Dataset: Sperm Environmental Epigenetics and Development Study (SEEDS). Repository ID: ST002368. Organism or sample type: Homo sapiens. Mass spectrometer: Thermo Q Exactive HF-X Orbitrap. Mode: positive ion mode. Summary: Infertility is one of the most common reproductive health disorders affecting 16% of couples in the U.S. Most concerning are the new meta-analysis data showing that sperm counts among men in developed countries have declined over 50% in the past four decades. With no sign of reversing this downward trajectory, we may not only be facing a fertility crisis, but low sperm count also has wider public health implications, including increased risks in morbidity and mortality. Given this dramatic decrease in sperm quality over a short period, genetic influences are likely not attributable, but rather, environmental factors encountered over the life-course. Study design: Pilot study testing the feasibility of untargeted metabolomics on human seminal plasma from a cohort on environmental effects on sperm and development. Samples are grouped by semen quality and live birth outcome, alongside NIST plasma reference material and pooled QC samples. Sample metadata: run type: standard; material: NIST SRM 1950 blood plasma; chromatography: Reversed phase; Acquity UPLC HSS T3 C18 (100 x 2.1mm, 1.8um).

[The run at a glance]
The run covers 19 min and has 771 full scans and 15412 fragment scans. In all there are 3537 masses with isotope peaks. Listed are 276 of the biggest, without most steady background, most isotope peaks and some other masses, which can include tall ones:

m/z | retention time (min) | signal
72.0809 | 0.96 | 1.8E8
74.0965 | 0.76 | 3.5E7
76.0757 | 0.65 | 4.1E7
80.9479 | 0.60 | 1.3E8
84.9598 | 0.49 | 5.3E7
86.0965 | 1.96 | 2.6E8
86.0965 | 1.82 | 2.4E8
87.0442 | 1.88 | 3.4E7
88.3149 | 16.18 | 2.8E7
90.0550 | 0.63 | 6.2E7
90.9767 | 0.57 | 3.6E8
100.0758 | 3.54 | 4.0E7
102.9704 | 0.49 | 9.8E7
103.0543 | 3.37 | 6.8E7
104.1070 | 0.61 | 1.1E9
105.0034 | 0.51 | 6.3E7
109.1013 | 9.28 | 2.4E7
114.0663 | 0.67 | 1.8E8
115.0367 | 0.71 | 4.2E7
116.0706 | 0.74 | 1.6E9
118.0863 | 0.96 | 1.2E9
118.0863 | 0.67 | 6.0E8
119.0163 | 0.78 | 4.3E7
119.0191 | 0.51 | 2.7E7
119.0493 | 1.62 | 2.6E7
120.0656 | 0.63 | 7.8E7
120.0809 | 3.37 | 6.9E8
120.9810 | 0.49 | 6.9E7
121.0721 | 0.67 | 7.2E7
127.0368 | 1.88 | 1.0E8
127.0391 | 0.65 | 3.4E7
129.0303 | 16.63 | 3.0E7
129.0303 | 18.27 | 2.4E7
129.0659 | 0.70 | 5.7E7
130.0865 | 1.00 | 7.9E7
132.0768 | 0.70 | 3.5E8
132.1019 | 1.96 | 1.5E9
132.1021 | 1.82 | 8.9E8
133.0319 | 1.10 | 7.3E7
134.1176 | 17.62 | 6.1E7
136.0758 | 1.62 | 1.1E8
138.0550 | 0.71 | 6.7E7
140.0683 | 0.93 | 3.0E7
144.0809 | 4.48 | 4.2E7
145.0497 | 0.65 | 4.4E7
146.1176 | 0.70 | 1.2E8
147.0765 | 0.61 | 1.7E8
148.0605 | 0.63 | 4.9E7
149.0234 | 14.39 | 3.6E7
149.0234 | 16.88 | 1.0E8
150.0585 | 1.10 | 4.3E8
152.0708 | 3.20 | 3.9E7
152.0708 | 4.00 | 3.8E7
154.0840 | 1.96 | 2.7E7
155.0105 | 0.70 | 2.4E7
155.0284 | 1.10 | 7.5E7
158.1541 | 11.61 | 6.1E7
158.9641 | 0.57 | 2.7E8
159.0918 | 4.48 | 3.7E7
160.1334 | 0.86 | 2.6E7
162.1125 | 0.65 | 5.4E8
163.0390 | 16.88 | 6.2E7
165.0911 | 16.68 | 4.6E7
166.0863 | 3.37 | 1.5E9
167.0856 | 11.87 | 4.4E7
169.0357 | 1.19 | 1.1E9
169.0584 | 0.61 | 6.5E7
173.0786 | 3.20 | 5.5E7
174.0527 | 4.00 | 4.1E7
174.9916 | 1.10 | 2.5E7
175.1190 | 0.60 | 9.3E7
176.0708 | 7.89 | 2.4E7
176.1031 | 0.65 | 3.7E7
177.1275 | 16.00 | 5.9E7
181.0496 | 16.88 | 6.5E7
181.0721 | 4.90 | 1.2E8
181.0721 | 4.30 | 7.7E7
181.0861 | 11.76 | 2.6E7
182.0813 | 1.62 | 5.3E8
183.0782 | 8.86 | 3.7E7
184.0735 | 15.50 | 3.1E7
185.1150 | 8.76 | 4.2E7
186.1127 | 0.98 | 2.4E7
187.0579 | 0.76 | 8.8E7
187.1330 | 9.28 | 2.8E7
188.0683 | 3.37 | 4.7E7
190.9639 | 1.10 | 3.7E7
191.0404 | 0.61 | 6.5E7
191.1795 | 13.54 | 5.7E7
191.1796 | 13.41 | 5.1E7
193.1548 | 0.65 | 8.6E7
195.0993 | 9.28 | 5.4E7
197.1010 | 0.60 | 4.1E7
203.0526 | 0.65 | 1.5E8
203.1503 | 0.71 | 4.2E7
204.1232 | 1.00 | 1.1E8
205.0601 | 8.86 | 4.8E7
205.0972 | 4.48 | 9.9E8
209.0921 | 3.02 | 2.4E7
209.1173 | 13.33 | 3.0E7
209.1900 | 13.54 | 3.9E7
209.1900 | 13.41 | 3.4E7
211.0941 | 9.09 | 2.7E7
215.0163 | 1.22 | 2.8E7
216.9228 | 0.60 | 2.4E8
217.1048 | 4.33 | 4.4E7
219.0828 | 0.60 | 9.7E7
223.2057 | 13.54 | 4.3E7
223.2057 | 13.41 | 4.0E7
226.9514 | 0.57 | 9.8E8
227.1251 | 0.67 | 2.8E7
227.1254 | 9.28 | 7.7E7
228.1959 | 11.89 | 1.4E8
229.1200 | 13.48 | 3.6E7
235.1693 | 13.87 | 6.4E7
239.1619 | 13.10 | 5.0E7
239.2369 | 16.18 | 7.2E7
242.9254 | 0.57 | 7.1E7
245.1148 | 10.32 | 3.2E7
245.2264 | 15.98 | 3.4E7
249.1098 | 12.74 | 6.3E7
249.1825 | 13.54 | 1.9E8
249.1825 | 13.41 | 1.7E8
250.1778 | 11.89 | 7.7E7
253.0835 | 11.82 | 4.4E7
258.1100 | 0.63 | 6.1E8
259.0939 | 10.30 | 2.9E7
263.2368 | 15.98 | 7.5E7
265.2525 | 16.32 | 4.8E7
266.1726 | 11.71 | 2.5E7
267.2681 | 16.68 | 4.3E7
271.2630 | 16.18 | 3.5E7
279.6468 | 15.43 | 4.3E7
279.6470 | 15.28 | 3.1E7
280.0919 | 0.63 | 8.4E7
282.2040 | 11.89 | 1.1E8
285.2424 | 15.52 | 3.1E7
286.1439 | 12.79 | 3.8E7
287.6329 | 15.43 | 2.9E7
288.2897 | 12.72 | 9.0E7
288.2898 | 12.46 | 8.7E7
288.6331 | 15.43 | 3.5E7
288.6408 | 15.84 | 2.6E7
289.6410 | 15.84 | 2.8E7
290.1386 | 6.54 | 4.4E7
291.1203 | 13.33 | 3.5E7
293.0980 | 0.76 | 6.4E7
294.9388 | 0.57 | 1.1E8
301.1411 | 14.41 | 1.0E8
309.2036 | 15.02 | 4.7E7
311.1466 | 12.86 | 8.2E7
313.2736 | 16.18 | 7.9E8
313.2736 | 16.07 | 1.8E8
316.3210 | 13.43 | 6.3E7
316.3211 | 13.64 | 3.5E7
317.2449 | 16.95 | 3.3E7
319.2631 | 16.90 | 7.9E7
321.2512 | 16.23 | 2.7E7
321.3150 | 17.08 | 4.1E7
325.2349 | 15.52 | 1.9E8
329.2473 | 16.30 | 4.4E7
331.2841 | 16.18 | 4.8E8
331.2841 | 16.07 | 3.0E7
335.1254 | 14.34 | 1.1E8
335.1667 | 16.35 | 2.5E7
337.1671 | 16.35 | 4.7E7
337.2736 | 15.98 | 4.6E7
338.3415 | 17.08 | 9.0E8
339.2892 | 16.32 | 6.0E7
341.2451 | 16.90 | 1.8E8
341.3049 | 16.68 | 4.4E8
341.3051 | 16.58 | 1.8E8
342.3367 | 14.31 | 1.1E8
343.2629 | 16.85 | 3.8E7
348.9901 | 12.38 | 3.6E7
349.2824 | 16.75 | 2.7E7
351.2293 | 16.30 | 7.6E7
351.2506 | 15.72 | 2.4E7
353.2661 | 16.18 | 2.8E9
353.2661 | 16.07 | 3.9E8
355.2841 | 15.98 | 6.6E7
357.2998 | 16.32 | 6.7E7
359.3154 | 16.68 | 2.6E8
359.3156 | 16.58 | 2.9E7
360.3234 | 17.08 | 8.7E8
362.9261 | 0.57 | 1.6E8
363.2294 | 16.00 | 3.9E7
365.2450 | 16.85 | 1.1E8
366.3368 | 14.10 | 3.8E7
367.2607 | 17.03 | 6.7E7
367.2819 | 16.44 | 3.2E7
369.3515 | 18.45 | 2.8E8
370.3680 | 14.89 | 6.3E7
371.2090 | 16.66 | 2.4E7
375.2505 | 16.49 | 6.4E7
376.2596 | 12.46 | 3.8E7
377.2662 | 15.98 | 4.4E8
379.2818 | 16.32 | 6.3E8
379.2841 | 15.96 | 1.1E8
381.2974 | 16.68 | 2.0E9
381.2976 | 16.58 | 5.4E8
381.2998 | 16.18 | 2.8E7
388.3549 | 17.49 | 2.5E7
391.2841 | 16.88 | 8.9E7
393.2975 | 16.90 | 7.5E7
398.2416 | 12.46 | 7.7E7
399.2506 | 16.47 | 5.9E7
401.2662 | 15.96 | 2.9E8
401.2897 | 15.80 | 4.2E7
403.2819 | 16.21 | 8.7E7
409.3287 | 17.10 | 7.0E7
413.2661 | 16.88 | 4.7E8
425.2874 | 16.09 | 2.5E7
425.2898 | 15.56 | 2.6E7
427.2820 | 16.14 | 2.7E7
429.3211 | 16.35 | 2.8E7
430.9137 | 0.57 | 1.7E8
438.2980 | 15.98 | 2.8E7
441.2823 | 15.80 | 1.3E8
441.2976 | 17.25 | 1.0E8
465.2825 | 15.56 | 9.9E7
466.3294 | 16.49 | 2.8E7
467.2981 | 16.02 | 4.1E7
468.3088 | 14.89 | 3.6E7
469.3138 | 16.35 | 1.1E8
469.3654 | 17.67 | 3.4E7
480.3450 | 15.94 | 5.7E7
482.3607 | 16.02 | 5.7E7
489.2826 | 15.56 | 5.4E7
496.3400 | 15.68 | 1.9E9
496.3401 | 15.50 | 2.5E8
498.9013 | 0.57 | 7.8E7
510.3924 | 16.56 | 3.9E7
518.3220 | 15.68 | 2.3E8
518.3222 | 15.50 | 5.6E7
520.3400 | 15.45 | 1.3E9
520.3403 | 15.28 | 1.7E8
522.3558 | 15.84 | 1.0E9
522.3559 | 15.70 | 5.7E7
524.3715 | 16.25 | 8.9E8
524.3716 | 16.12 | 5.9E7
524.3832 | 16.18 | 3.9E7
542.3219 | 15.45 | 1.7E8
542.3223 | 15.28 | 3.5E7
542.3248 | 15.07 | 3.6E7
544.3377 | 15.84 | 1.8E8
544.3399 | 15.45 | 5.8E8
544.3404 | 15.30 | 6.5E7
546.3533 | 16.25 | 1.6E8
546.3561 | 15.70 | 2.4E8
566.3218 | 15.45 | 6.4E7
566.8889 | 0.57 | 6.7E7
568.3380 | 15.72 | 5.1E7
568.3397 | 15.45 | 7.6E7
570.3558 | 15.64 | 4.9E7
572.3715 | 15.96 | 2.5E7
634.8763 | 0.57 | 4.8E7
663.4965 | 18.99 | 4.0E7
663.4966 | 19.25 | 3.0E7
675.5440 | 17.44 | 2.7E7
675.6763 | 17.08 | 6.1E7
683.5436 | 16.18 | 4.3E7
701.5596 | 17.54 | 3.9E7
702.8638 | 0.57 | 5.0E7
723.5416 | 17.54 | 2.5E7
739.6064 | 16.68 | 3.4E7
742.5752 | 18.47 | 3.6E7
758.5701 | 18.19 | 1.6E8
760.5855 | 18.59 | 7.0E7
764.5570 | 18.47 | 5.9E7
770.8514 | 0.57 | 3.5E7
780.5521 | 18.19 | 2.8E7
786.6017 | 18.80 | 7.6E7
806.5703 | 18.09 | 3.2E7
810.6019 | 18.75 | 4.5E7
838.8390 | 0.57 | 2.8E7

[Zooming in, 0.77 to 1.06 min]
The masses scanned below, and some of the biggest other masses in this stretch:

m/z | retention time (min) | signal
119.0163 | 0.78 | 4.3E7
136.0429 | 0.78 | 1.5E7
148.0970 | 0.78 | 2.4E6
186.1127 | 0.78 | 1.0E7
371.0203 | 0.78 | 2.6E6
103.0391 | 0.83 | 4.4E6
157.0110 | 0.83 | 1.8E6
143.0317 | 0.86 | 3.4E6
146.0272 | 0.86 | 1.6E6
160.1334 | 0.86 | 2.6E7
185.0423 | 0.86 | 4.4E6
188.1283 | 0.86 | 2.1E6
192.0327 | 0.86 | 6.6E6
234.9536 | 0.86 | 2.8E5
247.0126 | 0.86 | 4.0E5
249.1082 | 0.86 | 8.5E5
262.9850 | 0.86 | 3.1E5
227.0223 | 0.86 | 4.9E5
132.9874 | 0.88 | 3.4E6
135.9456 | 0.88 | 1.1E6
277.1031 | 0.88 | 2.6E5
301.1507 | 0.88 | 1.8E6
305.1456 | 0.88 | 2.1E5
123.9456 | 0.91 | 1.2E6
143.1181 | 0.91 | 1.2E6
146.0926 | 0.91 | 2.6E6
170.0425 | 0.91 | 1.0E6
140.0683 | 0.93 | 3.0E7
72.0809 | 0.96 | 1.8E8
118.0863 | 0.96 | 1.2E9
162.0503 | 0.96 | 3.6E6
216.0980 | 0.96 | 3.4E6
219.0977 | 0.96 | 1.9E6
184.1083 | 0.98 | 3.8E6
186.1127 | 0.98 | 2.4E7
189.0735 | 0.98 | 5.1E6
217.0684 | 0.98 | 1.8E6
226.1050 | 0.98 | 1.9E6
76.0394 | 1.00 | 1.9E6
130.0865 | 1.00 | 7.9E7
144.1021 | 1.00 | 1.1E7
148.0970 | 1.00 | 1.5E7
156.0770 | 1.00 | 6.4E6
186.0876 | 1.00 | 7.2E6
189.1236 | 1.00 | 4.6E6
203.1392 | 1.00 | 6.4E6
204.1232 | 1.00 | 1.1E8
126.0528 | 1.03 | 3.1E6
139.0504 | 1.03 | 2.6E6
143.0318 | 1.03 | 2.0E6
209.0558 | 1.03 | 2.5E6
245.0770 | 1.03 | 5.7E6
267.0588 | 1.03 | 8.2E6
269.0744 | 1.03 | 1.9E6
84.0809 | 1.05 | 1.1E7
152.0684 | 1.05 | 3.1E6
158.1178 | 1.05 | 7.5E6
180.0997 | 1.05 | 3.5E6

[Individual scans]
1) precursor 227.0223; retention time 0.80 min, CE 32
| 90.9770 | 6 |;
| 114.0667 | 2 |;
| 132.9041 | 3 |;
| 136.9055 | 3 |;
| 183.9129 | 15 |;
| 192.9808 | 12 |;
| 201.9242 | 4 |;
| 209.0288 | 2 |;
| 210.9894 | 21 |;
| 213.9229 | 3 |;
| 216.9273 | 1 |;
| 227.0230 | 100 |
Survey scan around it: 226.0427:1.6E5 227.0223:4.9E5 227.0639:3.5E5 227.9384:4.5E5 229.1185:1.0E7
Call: Likely inorganic or metal-containing ion. The spectrum may be mixed.

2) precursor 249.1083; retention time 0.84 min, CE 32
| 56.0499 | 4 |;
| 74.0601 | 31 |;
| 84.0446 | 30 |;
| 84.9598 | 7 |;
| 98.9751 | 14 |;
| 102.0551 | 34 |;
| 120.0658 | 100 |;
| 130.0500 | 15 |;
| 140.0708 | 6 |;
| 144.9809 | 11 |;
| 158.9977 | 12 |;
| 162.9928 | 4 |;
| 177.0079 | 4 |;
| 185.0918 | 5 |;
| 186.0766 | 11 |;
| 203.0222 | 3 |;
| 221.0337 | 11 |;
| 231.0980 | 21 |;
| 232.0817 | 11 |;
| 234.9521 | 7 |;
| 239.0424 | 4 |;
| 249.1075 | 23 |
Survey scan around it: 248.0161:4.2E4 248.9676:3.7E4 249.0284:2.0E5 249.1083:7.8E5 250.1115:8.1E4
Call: Likely gamma-glutamylthreonine, CC(O)C(NC(=O)CCC(N)C(=O)O)C(=O)O (C9H16N2O6, [M+H]+). Likely class: Carboxylic acids and derivatives.
Assigned peaks:
249.1075 C9H17N2O6+ precursor
232.0817 C9H14NO6+
231.0980 C9H15N2O5+
186.0766 C8H12NO4+
185.0918 C8H13N2O3+
140.0708 C7H10NO2+
130.0500 C5H8NO3+
120.0658 C4H10NO3+
102.0551 C4H8NO2+
84.0446 C4H6NO+
74.0601 C3H8NO+
56.0499 C3H6N+
Chance of each structure for C9H16N2O6 [M+H]+:
gamma-glutamylthreonine, CC(O)C(NC(=O)CCC(N)C(=O)O)C(=O)O (75%)
other (25%)

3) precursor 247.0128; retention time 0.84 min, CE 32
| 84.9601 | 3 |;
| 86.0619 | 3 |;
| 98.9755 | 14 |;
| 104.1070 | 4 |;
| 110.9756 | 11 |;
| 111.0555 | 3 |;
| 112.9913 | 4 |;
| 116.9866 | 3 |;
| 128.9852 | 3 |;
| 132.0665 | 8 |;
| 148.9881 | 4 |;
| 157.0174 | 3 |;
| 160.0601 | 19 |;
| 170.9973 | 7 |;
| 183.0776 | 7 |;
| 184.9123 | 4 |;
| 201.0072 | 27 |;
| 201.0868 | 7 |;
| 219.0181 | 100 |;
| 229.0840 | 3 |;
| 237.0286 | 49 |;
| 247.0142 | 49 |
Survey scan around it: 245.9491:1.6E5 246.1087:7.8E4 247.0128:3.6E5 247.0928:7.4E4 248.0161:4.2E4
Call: Neutral losses: CO to 219.0181, CH2O2 to 201.0072. No formula scored well. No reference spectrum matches.

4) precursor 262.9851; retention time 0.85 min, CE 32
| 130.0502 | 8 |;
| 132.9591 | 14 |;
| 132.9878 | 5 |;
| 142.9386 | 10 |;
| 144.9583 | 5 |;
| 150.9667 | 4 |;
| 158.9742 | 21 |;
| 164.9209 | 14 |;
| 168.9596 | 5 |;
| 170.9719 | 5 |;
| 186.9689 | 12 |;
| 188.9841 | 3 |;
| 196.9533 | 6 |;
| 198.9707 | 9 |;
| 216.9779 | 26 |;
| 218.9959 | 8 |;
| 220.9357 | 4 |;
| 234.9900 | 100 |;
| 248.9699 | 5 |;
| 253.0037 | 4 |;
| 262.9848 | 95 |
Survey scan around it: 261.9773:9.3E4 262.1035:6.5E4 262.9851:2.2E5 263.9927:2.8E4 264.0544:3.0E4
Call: Likely inorganic or metal-containing ion.

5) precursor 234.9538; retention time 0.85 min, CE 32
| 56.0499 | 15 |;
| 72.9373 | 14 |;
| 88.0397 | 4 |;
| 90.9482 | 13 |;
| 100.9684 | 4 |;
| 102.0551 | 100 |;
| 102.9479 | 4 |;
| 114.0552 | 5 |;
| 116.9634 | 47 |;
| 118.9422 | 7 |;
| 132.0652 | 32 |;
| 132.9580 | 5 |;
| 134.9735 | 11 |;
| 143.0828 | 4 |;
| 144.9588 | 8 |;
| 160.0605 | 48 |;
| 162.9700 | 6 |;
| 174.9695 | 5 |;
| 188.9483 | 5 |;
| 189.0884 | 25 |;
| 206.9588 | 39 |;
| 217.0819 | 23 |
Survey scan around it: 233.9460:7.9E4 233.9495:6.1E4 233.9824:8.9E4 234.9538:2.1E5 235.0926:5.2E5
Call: Likely inorganic or metal-containing ion. A better scan would help confirm this. The spectrum may be mixed.

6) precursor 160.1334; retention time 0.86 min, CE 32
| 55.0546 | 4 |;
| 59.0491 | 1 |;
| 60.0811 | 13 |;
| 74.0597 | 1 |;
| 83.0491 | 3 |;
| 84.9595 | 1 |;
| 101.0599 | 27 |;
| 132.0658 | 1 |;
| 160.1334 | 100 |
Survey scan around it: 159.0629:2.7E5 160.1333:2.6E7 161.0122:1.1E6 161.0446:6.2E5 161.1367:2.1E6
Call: The ion is C8H18NO2+.
Assigned peaks:
160.1334 C8H18NO2+ precursor
101.0599 C5H9O2+
83.0491 C5H7O+
60.0811 C3H10N+
55.0546 C4H7+

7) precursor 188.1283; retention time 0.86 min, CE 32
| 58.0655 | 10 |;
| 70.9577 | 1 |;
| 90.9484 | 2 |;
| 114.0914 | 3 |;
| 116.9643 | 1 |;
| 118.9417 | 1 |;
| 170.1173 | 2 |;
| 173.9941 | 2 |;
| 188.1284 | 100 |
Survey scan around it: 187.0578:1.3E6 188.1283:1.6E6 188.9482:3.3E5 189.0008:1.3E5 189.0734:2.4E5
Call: The ion is C9H18NO3+.
Assigned peaks:
188.1284 C9H18NO3+ precursor
170.1173 C9H16NO2+
114.0914 C6H12NO+
58.0655 C3H8N+

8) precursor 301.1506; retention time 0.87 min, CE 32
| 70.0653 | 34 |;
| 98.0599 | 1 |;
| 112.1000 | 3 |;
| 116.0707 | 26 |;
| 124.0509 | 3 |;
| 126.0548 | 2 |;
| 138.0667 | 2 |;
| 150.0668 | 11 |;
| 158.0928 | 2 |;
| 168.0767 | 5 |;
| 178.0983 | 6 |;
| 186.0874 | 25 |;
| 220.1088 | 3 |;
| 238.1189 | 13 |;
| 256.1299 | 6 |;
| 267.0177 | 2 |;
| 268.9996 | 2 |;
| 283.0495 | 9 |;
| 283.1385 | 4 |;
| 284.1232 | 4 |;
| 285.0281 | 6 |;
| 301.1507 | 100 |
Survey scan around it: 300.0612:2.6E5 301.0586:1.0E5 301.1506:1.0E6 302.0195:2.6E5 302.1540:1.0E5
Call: Ion C12H21N4O5+, likely [M+H]+ of C12H20N4O5; structure open. Likely class: Carboxylic acids and derivatives.
Assigned peaks:
301.1507 C12H21N4O5+ precursor
256.1299 C11H18N3O4+
238.1189 C11H16N3O3+
220.1088 C11H14N3O2+
186.0874 C7H12N3O3+
178.0983 C9H12N3O+
168.0767 C7H10N3O2+
158.0928 C6H12N3O2+
150.0668 C7H8N3O+
138.0667 C6H8N3O+
126.0548 C6H8NO2+
124.0509 C5H6N3O+
116.0707 C5H10NO2+
70.0653 C4H8N+

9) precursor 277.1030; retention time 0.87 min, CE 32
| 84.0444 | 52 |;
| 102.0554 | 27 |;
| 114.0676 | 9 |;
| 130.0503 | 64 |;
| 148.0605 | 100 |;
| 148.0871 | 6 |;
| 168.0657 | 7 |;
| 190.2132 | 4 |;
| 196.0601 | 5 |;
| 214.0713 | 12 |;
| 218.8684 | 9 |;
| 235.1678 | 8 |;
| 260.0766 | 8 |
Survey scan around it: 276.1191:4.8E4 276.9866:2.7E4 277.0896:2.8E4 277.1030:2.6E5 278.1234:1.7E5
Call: .gamma.-Glutamyl-L-glutamic Acid, C10H16N2O7, [M+H]+, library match (level 2). SMILES NC(CCC(=O)NC(CCC(=O)O)C(=O)O)C(=O)O. Belongs to Organic acids and derivatives / Carboxylic acids and derivatives.
Assigned peaks:
260.0766 C10H14NO7+
214.0713 C9H12NO5+
196.0601 C9H10NO4+
168.0657 C8H10NO3+
148.0605 C5H10NO4+
130.0503 C5H8NO3+
102.0554 C4H8NO2+
84.0444 C4H6NO+

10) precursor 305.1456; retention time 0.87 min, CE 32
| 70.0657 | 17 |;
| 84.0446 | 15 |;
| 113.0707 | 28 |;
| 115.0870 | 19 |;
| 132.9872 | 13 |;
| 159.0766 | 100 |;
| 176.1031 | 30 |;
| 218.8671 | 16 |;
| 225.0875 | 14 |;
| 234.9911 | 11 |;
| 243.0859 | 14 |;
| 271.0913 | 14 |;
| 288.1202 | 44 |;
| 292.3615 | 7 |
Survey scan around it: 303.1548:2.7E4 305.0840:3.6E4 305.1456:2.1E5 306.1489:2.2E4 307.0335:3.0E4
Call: Likely gamma-glutamylcitrulline, NC(=O)NCCCC(NC(=O)CCC(N)C(=O)O)C(=O)O (C11H20N4O6, [M+H]+). Likely class: Carboxylic acids and derivatives.
Assigned peaks:
288.1202 C11H18N3O6+
225.0875 C10H13N2O4+
176.1031 C6H14N3O3+
159.0766 C6H11N2O3+
132.9872 C2HN2O5+
115.0870 C5H11N2O+
113.0707 C5H9N2O+
84.0446 C4H6NO+
70.0657 C4H8N+
Chance of each structure for C11H20N4O6 [M+H]+:
gamma-glutamylcitrulline, NC(=O)NCCCC(NC(=O)CCC(N)C(=O)O)C(=O)O (74%)
other (26%)

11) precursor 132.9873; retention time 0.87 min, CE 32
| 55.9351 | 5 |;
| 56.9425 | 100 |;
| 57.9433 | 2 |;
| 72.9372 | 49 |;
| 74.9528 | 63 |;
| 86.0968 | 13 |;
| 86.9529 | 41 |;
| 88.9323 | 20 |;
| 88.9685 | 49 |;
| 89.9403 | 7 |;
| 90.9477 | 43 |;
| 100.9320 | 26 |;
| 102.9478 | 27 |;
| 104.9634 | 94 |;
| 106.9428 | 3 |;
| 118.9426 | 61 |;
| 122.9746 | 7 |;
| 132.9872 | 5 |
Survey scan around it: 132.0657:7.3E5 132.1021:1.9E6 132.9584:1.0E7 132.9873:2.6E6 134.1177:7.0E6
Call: Likely inorganic or metal-containing ion. The spectrum may be mixed.

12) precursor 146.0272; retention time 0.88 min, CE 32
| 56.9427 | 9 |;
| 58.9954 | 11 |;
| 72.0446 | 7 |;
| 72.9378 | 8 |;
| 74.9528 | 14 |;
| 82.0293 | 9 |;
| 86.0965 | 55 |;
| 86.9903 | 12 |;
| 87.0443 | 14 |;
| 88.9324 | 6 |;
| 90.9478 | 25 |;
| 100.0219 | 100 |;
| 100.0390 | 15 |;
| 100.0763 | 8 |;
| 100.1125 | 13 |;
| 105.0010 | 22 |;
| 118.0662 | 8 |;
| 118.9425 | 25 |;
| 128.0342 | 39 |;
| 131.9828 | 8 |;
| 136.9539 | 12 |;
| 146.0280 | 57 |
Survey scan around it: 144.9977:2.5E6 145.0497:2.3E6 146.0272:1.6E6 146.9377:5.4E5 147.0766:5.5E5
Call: The ion is C5H8NO2S+. Possibly formed in the source.

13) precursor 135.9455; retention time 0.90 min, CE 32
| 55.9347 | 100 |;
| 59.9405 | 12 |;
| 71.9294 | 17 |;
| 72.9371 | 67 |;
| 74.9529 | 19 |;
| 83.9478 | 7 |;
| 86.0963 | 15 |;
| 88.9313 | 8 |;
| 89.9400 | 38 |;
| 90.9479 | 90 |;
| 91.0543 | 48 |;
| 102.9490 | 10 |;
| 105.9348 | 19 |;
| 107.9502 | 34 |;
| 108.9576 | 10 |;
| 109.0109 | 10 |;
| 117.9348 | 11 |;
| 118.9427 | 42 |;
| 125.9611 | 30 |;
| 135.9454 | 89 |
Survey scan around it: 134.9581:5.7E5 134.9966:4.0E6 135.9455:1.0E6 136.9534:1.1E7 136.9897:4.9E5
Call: Likely inorganic or metal-containing ion. The spectrum may be mixed.

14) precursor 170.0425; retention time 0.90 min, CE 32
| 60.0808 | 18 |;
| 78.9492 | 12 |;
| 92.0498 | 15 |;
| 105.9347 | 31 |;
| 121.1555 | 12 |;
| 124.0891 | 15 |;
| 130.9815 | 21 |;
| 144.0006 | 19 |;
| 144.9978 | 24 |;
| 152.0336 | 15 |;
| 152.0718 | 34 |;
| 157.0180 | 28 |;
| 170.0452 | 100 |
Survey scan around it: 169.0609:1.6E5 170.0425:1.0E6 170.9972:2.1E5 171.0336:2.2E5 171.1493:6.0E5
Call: The ion is C5H9NNaO4+. This ion alone may not settle the call.

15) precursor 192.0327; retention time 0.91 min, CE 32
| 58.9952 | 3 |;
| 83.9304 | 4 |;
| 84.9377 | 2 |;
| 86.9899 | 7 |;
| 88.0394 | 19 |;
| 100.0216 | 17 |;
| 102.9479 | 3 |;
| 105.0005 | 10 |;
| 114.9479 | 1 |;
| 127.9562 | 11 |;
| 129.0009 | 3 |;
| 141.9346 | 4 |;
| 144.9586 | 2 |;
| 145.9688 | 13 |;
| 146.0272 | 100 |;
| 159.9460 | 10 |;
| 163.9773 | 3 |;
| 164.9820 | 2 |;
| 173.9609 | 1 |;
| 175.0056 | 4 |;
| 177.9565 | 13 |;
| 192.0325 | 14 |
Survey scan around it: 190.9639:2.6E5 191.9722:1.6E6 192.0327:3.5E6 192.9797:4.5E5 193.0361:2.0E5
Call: Ion C6H10NO4S+, likely [M+H]+ of C6H9NO4S; structure open. Likely class: Carboxylic acids and derivatives.
Assigned peaks:
192.0325 C6H10NO4S+ precursor
175.0056 C6H7O4S+
146.0272 C5H8NO2S+
127.9562 C4O3S+•
105.0005 C3H5O2S+
100.0216 C4H6NS+
88.0394 C3H6NO2+
86.9899 C3H3OS+
Chance of each structure for C6H9NO4S [M+H]+:
2-methyl-1,3-thiazolidine-2,4-dicarboxylic acid, CC1(C(=O)O)NC(C(=O)O)CS1 (50%)
2-(carboxymethyl)-1,3-thiazolidine-4-carboxylic acid, O=C(O)CC1NC(C(=O)O)CS1 (8%)
2-methyl-1,3-thiazolidine-2,5-dicarboxylic acid, CC1(C(=O)O)NCC(C(=O)O)S1 (5%)
thiomorpholine-3,5-dicarboxylic acid, O=C(O)C1CSCC(C(=O)O)N1 (4%)
other (33%)

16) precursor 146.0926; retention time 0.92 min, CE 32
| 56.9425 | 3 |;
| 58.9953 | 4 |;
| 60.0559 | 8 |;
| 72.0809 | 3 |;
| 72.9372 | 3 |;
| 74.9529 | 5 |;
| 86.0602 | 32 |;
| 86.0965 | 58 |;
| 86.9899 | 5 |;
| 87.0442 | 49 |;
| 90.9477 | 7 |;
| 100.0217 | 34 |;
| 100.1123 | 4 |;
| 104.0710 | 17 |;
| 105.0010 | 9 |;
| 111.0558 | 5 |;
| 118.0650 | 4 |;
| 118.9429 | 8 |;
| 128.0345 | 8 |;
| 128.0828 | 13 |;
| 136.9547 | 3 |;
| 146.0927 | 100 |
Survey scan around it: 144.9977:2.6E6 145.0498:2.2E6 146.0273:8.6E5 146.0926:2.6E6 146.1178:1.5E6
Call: Ion C5H12N3O2+, likely [M+H]+ of C5H11N3O2; structure open. The spectrum may be mixed.

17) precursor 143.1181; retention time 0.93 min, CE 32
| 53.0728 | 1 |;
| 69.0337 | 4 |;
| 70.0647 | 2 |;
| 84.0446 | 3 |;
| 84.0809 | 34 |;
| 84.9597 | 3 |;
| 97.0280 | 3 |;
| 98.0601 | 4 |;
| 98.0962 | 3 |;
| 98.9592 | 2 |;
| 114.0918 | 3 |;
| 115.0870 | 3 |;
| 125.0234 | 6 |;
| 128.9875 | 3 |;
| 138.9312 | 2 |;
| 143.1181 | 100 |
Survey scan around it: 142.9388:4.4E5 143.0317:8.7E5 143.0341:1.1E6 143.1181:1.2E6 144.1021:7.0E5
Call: The ion is C7H15N2O+.
Assigned peaks:
143.1181 C7H15N2O+ precursor
115.0870 C5H11N2O+
114.0918 C6H12NO+
98.0962 C6H12N+
98.0601 C5H8NO+
84.0809 C5H10N+
84.0446 C4H6NO+
70.0647 C4H8N+
69.0337 C4H5O+

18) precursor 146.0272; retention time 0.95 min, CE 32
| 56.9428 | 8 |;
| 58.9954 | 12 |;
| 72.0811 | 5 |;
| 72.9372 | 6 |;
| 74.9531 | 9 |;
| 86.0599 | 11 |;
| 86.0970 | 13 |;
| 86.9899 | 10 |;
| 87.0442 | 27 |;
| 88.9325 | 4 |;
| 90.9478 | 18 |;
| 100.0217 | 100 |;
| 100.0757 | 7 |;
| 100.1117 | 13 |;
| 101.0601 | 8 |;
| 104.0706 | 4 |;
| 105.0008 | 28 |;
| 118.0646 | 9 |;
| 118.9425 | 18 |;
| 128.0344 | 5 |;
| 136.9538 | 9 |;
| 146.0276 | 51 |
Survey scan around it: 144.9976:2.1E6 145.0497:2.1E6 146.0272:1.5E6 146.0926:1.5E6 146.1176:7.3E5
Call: The ion is C5H8NO2S+. Likely class: Carboxylic acids and derivatives. Possibly formed in the source.
Assigned peaks:
146.0276 C5H8NO2S+ precursor
105.0008 C3H5O2S+
100.0217 C4H6NS+
87.0442 C4H7O2+
86.9899 C3H3OS+
86.0599 C4H8NO+
58.9954 C2H3S+

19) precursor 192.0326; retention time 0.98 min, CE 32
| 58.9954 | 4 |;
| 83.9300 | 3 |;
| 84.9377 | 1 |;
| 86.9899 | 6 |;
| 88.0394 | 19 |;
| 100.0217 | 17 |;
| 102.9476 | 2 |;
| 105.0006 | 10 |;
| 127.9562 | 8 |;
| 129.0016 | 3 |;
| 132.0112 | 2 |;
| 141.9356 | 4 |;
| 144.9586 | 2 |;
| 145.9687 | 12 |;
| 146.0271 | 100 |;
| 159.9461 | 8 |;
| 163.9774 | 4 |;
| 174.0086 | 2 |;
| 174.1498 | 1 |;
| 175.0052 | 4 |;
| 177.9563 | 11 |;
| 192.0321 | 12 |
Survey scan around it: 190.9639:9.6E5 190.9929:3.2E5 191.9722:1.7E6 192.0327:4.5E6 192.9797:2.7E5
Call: Ion C6H10NO4S+, likely [M+H]+ of C6H9NO4S; structure open. Likely class: Carboxylic acids and derivatives.
Assigned peaks:
192.0321 C6H10NO4S+ precursor
175.0052 C6H7O4S+
146.0271 C5H8NO2S+
105.0006 C3H5O2S+
100.0217 C4H6NS+
88.0394 C3H6NO2+
86.9899 C3H3OS+
58.9954 C2H3S+
Chance of each structure for C6H9NO4S [M+H]+:
2-methyl-1,3-thiazolidine-2,4-dicarboxylic acid, CC1(C(=O)O)NC(C(=O)O)CS1 (50%)
2-(carboxymethyl)-1,3-thiazolidine-4-carboxylic acid, O=C(O)CC1NC(C(=O)O)CS1 (8%)
2-methyl-1,3-thiazolidine-2,5-dicarboxylic acid, CC1(C(=O)O)NCC(C(=O)O)S1 (5%)
thiomorpholine-3,5-dicarboxylic acid, O=C(O)C1CSCC(C(=O)O)N1 (4%)
other (33%)

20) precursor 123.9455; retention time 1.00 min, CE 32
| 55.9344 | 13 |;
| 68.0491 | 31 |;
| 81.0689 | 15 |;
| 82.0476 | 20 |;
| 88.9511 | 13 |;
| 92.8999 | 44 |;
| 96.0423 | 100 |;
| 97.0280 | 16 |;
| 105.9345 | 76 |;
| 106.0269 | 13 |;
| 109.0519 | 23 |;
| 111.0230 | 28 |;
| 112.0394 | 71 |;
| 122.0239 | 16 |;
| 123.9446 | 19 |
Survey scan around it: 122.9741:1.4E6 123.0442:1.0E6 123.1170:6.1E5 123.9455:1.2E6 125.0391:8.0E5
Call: Probably not a sample metabolite as such: iron adduct ion, FeH4O4+. A better scan would help confirm this.

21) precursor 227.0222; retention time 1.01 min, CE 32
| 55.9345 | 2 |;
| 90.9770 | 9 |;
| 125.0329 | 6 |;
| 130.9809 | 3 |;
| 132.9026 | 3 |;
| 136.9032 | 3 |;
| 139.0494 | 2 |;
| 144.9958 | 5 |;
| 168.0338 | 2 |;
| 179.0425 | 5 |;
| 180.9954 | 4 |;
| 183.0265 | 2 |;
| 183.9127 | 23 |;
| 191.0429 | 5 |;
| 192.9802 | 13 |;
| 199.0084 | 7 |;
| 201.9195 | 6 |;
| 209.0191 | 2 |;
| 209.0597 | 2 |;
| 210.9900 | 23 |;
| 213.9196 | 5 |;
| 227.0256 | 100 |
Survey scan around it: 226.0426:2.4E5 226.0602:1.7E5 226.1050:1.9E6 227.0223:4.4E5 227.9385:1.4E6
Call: Likely inorganic or metal-containing ion. The spectrum may be mixed.

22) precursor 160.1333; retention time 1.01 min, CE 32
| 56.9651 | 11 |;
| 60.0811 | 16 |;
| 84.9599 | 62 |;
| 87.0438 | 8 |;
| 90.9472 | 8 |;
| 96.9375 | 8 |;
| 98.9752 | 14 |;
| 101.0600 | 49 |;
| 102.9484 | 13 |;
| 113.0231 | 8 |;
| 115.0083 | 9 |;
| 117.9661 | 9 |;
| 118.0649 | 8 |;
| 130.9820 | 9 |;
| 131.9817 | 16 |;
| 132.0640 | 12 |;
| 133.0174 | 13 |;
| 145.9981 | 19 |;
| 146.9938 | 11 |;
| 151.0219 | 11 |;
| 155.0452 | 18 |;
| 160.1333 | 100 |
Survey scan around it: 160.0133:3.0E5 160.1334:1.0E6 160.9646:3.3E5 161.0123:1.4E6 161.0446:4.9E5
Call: Tentative composition C8H18NO2+. The spectrum may be mixed.

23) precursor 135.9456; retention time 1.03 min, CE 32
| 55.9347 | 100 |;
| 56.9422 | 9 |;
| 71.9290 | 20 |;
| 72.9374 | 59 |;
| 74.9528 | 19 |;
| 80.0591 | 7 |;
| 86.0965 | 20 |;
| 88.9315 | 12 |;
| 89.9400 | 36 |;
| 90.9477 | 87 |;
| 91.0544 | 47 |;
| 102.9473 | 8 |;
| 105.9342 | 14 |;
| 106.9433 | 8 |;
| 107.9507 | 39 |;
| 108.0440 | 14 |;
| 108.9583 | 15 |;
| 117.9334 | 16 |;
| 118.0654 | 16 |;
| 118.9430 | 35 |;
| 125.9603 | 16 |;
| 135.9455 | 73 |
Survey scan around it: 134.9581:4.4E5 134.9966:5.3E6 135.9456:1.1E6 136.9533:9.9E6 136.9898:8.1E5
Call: Likely inorganic or metal-containing ion. The spectrum may be mixed.

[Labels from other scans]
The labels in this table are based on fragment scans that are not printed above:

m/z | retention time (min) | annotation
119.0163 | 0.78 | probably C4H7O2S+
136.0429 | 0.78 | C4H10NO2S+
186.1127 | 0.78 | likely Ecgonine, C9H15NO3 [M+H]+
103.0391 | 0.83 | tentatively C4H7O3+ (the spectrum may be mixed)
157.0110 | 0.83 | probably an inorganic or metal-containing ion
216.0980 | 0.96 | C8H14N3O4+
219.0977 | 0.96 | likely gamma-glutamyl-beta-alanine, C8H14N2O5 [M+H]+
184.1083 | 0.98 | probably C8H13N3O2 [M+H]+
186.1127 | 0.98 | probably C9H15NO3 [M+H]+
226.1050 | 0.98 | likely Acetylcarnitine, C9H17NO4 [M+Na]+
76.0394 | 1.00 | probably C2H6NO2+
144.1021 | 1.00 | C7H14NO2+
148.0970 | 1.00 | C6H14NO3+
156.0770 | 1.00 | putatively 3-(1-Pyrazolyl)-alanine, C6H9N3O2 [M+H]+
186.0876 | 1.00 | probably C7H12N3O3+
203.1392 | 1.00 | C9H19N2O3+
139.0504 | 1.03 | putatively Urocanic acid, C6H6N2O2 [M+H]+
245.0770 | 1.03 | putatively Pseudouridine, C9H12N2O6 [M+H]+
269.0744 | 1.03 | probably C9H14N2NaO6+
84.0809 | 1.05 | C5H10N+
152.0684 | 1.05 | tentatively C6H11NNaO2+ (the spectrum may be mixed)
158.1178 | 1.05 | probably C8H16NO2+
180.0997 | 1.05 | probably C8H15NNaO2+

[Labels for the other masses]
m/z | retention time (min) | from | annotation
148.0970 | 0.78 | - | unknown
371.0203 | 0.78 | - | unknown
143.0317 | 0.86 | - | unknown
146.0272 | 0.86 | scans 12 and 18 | probably C5H8NO2S+
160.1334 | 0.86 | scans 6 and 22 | C8H18NO2+
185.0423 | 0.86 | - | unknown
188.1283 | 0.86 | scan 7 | C9H18NO3+
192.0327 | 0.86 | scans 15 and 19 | probably C6H9NO4S [M+H]+
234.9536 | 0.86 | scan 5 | probably an inorganic or metal-containing ion
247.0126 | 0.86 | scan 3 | unknown
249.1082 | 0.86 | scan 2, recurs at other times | likely gamma-glutamylthreonine, C9H16N2O6 [M+H]+ (perhaps background, or a peak's tail)
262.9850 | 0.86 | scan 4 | probably an inorganic or metal-containing ion
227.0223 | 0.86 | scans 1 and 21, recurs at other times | probably an inorganic or metal-containing ion (perhaps background, or a peak's tail)
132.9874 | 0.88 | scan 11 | probably an inorganic or metal-containing ion
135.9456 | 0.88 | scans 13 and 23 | probably an inorganic or metal-containing ion
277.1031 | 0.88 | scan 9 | putatively .gamma.-Glutamyl-L-glutamic Acid, C10H16N2O7 [M+H]+
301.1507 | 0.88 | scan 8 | probably C12H20N4O5 [M+H]+
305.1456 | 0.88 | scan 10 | likely gamma-glutamylcitrulline, C11H20N4O6 [M+H]+
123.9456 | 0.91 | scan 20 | probably an iron adduct ion
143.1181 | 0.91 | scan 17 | C7H15N2O+
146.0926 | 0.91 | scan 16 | probably C5H11N3O2 [M+H]+ (the spectrum may be mixed)
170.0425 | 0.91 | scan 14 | probably C5H9NNaO4+
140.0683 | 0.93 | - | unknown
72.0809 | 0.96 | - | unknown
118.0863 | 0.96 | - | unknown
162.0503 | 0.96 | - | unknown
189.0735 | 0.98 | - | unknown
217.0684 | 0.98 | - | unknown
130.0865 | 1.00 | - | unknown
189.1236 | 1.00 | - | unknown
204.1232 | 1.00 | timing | probably [M+H]+ of the molecule that gives 226.1050 (likely Acetylcarnitine)
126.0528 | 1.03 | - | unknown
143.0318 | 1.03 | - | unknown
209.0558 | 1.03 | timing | probably [M+H-2H2O]+ of the molecule that gives 245.0770 (putatively Pseudouridine)
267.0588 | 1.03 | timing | probably [M+Na]+ of the molecule that gives 245.0770 (putatively Pseudouridine)

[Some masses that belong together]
- At 0.98 min, 2 masses probably come from one molecule, likely Acetylcarnitine (C9H17NO4): 226.1050 [M+Na]+ and 204.1232 [M+H]+.
- At 1.03 min, 3 masses probably come from one molecule, putatively Pseudouridine (C9H12N2O6): 245.0770 [M+H]+, 267.0588 [M+Na]+ and 209.0558 [M+H-2H2O]+.